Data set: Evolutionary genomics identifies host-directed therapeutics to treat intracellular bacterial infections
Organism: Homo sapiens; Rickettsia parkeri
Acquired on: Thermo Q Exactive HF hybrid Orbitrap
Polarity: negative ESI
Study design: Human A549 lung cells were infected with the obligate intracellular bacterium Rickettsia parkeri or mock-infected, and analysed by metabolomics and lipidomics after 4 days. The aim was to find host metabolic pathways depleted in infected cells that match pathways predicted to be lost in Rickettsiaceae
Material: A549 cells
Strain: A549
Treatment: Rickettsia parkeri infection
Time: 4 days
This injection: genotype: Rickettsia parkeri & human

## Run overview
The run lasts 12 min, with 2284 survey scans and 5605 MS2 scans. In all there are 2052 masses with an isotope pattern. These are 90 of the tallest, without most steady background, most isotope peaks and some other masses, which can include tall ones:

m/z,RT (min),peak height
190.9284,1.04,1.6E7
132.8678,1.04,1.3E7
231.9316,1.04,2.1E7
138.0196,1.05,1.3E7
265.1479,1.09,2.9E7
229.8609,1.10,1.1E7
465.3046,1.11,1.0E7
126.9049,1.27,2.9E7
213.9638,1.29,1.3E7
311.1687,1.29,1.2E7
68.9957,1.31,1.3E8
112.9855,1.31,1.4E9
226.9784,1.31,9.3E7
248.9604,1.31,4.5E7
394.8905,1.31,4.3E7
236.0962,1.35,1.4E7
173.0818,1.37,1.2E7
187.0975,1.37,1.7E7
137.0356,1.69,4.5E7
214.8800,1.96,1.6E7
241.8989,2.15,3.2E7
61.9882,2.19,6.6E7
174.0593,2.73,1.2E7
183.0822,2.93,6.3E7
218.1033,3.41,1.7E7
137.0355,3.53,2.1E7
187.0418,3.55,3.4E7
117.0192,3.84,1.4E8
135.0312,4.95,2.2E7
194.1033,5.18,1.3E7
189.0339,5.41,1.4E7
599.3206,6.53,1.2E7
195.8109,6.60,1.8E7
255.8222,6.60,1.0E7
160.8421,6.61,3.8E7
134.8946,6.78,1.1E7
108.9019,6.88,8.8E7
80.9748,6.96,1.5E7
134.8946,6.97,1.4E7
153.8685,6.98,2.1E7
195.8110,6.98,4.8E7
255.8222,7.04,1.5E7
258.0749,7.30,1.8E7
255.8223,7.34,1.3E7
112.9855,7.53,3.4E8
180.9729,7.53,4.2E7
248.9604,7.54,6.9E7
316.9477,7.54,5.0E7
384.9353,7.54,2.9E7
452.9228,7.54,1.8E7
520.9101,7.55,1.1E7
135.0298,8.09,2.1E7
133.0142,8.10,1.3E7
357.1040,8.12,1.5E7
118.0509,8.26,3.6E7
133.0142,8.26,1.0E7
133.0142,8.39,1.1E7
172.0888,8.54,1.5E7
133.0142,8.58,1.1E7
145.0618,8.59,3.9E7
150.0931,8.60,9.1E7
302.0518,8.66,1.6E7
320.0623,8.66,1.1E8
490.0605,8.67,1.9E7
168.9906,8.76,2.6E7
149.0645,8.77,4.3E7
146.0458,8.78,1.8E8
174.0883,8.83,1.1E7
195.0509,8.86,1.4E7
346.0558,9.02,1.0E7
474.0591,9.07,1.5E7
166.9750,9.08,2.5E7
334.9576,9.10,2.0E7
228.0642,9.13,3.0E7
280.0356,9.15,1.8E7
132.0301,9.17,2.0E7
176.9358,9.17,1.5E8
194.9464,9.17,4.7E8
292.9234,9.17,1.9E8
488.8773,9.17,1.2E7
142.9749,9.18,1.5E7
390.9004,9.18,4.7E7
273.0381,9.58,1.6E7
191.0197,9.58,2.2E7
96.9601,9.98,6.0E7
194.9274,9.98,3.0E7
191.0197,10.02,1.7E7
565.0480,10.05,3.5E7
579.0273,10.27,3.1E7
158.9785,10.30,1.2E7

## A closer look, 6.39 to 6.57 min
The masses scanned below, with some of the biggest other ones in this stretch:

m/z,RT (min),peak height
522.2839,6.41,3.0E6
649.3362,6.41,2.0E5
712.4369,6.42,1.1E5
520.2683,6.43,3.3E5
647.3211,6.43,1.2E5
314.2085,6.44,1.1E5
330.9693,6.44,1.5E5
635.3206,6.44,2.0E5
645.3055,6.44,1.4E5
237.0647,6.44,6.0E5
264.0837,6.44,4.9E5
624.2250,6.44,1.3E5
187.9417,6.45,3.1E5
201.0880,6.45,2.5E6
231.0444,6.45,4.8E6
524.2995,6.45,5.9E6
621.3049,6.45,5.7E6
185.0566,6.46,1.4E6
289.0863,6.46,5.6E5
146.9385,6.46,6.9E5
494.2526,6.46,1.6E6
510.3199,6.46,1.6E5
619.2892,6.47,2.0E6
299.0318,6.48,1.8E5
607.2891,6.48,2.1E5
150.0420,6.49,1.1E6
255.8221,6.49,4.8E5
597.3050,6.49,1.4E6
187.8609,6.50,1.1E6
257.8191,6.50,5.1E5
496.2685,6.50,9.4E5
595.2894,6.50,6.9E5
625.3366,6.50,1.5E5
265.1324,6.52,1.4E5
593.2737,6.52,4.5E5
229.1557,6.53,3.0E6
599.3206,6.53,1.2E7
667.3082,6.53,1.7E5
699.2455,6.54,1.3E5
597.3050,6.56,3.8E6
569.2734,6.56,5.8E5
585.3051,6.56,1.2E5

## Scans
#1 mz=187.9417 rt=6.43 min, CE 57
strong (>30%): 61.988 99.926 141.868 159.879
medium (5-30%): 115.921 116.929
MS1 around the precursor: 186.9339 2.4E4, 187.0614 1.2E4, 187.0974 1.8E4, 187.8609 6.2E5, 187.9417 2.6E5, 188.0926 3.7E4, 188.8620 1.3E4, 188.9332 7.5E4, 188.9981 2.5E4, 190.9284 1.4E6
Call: Reads as inorganic or metal-containing ion. (p = 0.80) The spectrum may be mixed.

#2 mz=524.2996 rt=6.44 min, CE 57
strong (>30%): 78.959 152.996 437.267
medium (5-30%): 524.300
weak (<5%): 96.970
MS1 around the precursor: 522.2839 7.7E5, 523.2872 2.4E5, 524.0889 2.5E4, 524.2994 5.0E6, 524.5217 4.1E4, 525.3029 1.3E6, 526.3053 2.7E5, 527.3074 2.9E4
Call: LPS 18:0, C24H48NO9P, [M-H]- (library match).
Peak formulas, by exact mass: 78.959 = O3P-; 152.996 = C3H6O5P-; 437.267 = C21H42O7P- (C3H5NO2 lost); 524.300 = C24H47NO9P- (precursor)

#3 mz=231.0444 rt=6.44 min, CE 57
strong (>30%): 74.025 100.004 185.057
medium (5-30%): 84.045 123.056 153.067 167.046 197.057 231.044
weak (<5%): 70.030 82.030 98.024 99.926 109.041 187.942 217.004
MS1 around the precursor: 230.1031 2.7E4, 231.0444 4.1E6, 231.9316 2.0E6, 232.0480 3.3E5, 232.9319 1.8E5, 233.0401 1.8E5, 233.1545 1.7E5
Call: Ion C8H11N2O4S-, likely [M-H]- of C8H12N2O4S; structure open. (p = 0.98).
Peak formulas, by exact mass: 74.025 = C2H4NO2-; 82.030 = C4H4NO-; 84.045 = C4H6NO-; 100.004 = C3H2NO3-; 123.056 = C6H7N2O-; 153.067 = C7H9N2O2- (CH2O2S lost); 167.046 = C7H7N2O3- (CH4OS lost); 185.057 = C7H9N2O4- (CH2S lost); 197.057 = C8H9N2O4- (H2S lost); 231.044 = C8H11N2O4S- (precursor)
Possible structures for C8H12N2O4S [M-H]- (probability): 2-[(3-acetyl-1,3-thiazolidine-4-carbonyl)amino]acetic acid, CC(=O)N1CSCC1C(=O)NCC(=O)O (0.34); not listed (0.66)

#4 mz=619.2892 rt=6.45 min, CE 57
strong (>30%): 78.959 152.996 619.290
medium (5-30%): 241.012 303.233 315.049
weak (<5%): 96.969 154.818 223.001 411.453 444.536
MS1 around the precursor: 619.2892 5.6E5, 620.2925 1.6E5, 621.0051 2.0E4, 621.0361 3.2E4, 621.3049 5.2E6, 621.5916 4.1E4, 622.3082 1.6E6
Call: [M-H]- of LPI 20:4, C29H49O12P (rule-based lipid annotation).
Peak formulas, by exact mass: 78.959 = O3P-; 96.969 = H2O4P-; 152.996 = C3H6O5P-; 223.001 = C6H8O7P-; 241.012 = C6H10O8P-; 303.233 = C20H31O2-; 315.049 = C9H16O10P-; 619.290 = C29H48O12P- (precursor)

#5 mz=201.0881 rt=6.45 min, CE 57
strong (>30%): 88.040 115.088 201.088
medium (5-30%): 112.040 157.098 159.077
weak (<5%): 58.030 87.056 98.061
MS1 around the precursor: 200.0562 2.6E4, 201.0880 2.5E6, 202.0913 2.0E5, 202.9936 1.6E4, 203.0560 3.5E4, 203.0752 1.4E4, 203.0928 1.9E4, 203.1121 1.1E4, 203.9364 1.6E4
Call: Ion formula C8H13N2O4-; adduct and structure open. (p = 0.95).
Peak formulas, by exact mass: 58.030 = C2H4NO-; 88.040 = C3H6NO2-; 98.061 = C5H8NO-; 112.040 = C5H6NO2- (C3H7NO2 lost); 115.088 = C5H11N2O- (C3H2O3 lost); 157.098 = C7H13N2O2- (CO2 lost); 159.077 = C6H11N2O3- (C2H2O lost); 201.088 = C8H13N2O4- (precursor)

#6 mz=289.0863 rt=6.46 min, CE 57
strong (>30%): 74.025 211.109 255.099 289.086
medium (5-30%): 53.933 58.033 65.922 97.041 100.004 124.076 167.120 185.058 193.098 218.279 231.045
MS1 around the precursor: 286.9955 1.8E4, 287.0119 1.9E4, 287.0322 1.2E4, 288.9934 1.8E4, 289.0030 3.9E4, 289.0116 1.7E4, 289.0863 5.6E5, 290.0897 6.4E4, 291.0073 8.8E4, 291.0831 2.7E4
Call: Ion C11H17N2O5S-, likely [M-H]- of C11H18N2O5S; structure open. (p = 0.97).
Peak formulas, by exact mass: 74.025 = C2H4NO2-; 97.041 = C4H5N2O-; 100.004 = C3H2NO3-; 124.076 = C7H10NO-; 185.058 = C7H9N2O4-; 193.098 = C10H13N2O2- (CH4O3S lost); 211.109 = C10H15N2O3- (CH2O2S lost); 231.045 = C8H11N2O4S- (C3H6O lost); 255.099 = C11H15N2O5- (H2S lost); 289.086 = C11H17N2O5S- (precursor)
Possible structures for C11H18N2O5S [M-H]- (probability): CC(=O)CCCC(=O)NC(CS)C(=O)NCC(=O)O (0.07); CC(C=O)CCC(=O)NC(CS)C(=O)NCC(=O)O (0.04); not listed (0.89)

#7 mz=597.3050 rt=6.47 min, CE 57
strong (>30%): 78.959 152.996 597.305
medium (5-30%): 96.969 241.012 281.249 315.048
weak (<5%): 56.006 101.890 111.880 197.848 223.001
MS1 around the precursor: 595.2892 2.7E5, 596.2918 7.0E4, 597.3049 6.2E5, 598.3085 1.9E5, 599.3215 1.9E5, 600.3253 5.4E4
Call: Lipid: LPI 18:1 (C27H51O12P, [M-H]-).
Peak formulas, by exact mass: 78.959 = O3P-; 96.969 = H2O4P-; 152.996 = C3H6O5P-; 223.001 = C6H8O7P-; 241.012 = C6H10O8P-; 281.249 = C18H33O2-; 315.048 = C9H16O10P-; 597.305 = C27H50O12P- (precursor)

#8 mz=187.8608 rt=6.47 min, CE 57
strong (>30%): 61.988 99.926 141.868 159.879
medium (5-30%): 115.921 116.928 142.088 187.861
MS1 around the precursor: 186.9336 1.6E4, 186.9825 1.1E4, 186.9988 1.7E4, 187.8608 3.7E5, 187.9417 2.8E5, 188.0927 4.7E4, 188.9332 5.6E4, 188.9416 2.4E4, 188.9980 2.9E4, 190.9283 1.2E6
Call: Reads as inorganic or metal-containing ion. (p = 0.80)

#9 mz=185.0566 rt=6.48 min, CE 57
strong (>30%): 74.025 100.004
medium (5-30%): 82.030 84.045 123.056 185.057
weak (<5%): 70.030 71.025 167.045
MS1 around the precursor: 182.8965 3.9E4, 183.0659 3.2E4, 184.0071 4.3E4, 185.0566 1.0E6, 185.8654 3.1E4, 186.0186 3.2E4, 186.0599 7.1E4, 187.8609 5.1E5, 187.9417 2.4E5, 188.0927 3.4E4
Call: Comes out with scan 3, whose fragments include this mass, so it may be a piece formed before the scan. Without that clue: Ion formula C7H9N2O4-; adduct and structure open. May be an in-source fragment. (p = 1.00).
Peak formulas, by exact mass: 74.025 = C2H4NO2-; 82.030 = C4H4NO-; 84.045 = C4H6NO-; 100.004 = C3H2NO3- (C4H7NO lost); 123.056 = C6H7N2O- (CH2O3 lost); 185.057 = C7H9N2O4- (precursor)

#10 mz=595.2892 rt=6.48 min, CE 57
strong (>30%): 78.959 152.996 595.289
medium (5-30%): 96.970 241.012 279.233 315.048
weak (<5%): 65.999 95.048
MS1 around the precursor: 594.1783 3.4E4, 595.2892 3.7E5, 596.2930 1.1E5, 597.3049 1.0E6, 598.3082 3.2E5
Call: lysophosphatidylinositol; LPI 18:2; C27H49O12P; [M-H]-.
Peak formulas, by exact mass: 78.959 = O3P-; 96.970 = H2O4P-; 152.996 = C3H6O5P-; 241.012 = C6H10O8P-; 279.233 = C18H31O2-; 315.048 = C9H16O10P-; 595.289 = C27H48O12P- (precursor)

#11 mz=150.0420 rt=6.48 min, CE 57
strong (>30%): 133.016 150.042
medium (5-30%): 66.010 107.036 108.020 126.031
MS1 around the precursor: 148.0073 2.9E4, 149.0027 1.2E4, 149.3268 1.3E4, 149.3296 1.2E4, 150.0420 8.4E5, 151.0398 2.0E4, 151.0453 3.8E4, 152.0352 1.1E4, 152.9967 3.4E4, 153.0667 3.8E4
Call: C5H5N5O, seen as [M-H]-. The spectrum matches guanine, Nc1nc2nc[nH]c2c(=O)[nH]1 (MSI level 2). Regioisomers cannot be ruled out by MS2.
Peak formulas, by exact mass: 107.036 = C4H3N4- (HNCO lost); 108.020 = C4H2N3O- (CH2N2 lost); 150.042 = C5H4N5O- (precursor)

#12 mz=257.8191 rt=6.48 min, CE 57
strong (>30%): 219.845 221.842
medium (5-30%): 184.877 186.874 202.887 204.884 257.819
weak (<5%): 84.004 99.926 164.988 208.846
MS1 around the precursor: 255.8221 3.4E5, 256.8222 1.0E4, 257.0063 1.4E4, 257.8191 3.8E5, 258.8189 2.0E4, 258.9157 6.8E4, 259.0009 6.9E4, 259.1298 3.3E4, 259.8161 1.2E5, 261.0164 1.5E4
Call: Reads as inorganic or metal-containing ion. (p = 0.80)

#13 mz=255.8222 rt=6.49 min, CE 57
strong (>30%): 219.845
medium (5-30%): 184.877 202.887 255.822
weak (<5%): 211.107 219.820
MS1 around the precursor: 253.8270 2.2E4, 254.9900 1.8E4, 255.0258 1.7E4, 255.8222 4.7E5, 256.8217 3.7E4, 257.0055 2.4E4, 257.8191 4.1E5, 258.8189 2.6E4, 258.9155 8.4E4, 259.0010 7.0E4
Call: Reads as inorganic or metal-containing ion. (p = 0.80)

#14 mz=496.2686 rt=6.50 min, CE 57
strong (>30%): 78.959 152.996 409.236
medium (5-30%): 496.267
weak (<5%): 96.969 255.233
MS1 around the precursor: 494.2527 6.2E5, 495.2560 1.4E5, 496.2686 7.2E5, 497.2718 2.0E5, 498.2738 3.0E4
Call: Lipid LPS 16:0 (C22H44NO9P, [M-H]-), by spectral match.
Peak formulas, by exact mass: 78.959 = O3P-; 96.969 = H2O4P-; 152.996 = C3H6O5P-; 255.233 = C16H31O2-; 409.236 = C19H38O7P- (C3H5NO2 lost); 496.267 = C22H43NO9P- (precursor)

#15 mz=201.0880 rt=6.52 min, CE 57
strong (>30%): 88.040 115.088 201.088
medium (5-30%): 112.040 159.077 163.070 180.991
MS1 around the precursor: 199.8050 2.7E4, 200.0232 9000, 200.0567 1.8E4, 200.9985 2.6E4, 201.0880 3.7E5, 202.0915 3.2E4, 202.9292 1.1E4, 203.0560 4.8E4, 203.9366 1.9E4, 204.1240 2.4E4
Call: [M-H]- of C8H14N2O4; probably 2-[[(2S)-2-acetamidopropanoyl]amino]propanoic acid, CC(=O)NC(C)C(=O)NC(C)C(=O)O or a near isomer. (p = 0.71). Class: Carboxylic acids and derivatives.
Peak formulas, by exact mass: 88.040 = C3H6NO2-; 112.040 = C5H6NO2- (C3H7NO2 lost); 115.088 = C5H11N2O- (C3H2O3 lost); 159.077 = C6H11N2O3- (C2H2O lost); 201.088 = C8H13N2O4- (precursor)

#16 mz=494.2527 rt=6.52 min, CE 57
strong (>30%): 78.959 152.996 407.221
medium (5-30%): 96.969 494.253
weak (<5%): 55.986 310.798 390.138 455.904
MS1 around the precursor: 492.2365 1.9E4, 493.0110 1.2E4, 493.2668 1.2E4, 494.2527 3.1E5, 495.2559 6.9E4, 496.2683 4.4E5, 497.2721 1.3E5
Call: Likely the lipid LPS 16:1 (C22H42NO9P, [M-H]-). (p = 0.88).
Peak formulas, by exact mass: 78.959 = O3P-; 96.969 = H2O4P-; 152.996 = C3H6O5P-; 407.221 = C19H36O7P- (C3H5NO2 lost); 494.253 = C22H41NO9P- (precursor)

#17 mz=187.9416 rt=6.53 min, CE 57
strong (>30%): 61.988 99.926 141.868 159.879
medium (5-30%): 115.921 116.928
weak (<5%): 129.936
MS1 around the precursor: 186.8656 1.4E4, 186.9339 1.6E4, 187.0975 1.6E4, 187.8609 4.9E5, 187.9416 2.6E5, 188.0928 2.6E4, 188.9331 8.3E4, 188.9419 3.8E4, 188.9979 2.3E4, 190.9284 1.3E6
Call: Reads as inorganic or metal-containing ion. (p = 0.80) The spectrum may be mixed.

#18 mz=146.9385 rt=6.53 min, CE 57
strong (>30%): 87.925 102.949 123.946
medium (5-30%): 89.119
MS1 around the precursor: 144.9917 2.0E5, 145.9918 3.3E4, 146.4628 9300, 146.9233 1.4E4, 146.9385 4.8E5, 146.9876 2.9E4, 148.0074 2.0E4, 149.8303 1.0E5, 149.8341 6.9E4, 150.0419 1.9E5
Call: Reads as iron adduct ion (FeC2H3O4-). (p = 0.96)

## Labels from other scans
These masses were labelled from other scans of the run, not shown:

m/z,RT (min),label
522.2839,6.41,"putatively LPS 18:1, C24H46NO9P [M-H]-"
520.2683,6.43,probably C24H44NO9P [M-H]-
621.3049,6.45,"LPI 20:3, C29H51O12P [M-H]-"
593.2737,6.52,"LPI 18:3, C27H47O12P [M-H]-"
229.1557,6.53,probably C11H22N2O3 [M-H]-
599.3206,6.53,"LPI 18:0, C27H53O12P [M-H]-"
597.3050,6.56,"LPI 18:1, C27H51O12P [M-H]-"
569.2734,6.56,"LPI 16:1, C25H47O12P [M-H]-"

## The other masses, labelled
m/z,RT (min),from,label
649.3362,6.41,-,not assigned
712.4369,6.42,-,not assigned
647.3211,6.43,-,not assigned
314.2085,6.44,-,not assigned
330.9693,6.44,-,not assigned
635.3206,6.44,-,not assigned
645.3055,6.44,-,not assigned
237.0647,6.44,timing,probably [M+Cl]- of the molecule that gives 201.0880 (C8H14N2O4)
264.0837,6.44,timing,probably [M+NO3]- of the molecule that gives 201.0880 (C8H14N2O4)
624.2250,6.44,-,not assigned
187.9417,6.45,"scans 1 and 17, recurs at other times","probably an inorganic or metal-containing ion (perhaps background, or a peak's tail)"
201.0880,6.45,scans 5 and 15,"likely 2-[[(2S)-2-acetamidopropanoyl]amino]propanoic acid or an isomer, C8H14N2O4 [M-H]-"
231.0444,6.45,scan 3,probably C8H12N2O4S [M-H]-
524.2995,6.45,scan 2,"putatively LPS 18:0, C24H48NO9P [M-H]-"
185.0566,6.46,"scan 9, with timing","C7H9N2O4-, probably an in-source fragment of the molecule that gives 231.0444 (C8H12N2O4S)"
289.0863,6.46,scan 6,probably C11H18N2O5S [M-H]-
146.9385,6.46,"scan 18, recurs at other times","probably an iron adduct ion (perhaps background, or a peak's tail)"
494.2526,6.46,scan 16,"likely LPS 16:1, C22H42NO9P [M-H]-"
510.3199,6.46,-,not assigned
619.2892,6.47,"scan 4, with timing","LPI 20:4, C29H49O12P [M-H]-, though it may just be [M+Na-2H]- of the molecule that gives 597.3050 (LPI 18:1)"
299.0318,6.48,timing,probably [M-H+HCOONa]- of the molecule that gives 231.0444 (C8H12N2O4S)
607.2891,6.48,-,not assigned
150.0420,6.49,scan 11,"putatively guanine, C5H5N5O [M-H]-"
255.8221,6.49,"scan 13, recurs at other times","probably an inorganic or metal-containing ion (perhaps background, or a peak's tail)"
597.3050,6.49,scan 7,"LPI 18:1, C27H51O12P [M-H]-"
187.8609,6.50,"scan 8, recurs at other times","probably an inorganic or metal-containing ion (perhaps background, or a peak's tail)"
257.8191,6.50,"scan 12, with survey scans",probably an isotope peak of 255.8221
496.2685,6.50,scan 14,"putatively LPS 16:0, C22H44NO9P [M-H]-"
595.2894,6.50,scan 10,"LPI 18:2, C27H49O12P [M-H]-"
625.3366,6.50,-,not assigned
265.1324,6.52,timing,probably [M+Cl]- of the molecule that gives 229.1557 (C11H22N2O3)
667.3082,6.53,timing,probably [M-H+HCOONa]- of the molecule that gives 599.3206 (LPI 18:0)
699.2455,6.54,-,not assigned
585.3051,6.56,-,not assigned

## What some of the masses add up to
- At 6.45 min, 3 masses probably come from one molecule, likely 2-[[(2S)-2-acetamidopropanoyl]amino]propanoic acid or an isomer (C8H14N2O4): 201.0880 [M-H]-, 237.0647 [M+Cl]- and 264.0837 [M+NO3]-.
- At 6.45 min, 3 masses probably come from one molecule, C8H12N2O4S: 231.0444 [M-H]-, 299.0318 [M-H+HCOONa]- and 185.0566 fragment.
- At 6.53 min, 2 masses probably come from one molecule, C11H22N2O3: 229.1557 [M-H]- and 265.1324 [M+Cl]-.
- At 6.53 min, 2 masses probably come from one molecule, LPI 18:0 (C27H53O12P): 599.3206 [M-H]- and 667.3082 [M-H+HCOONa]-.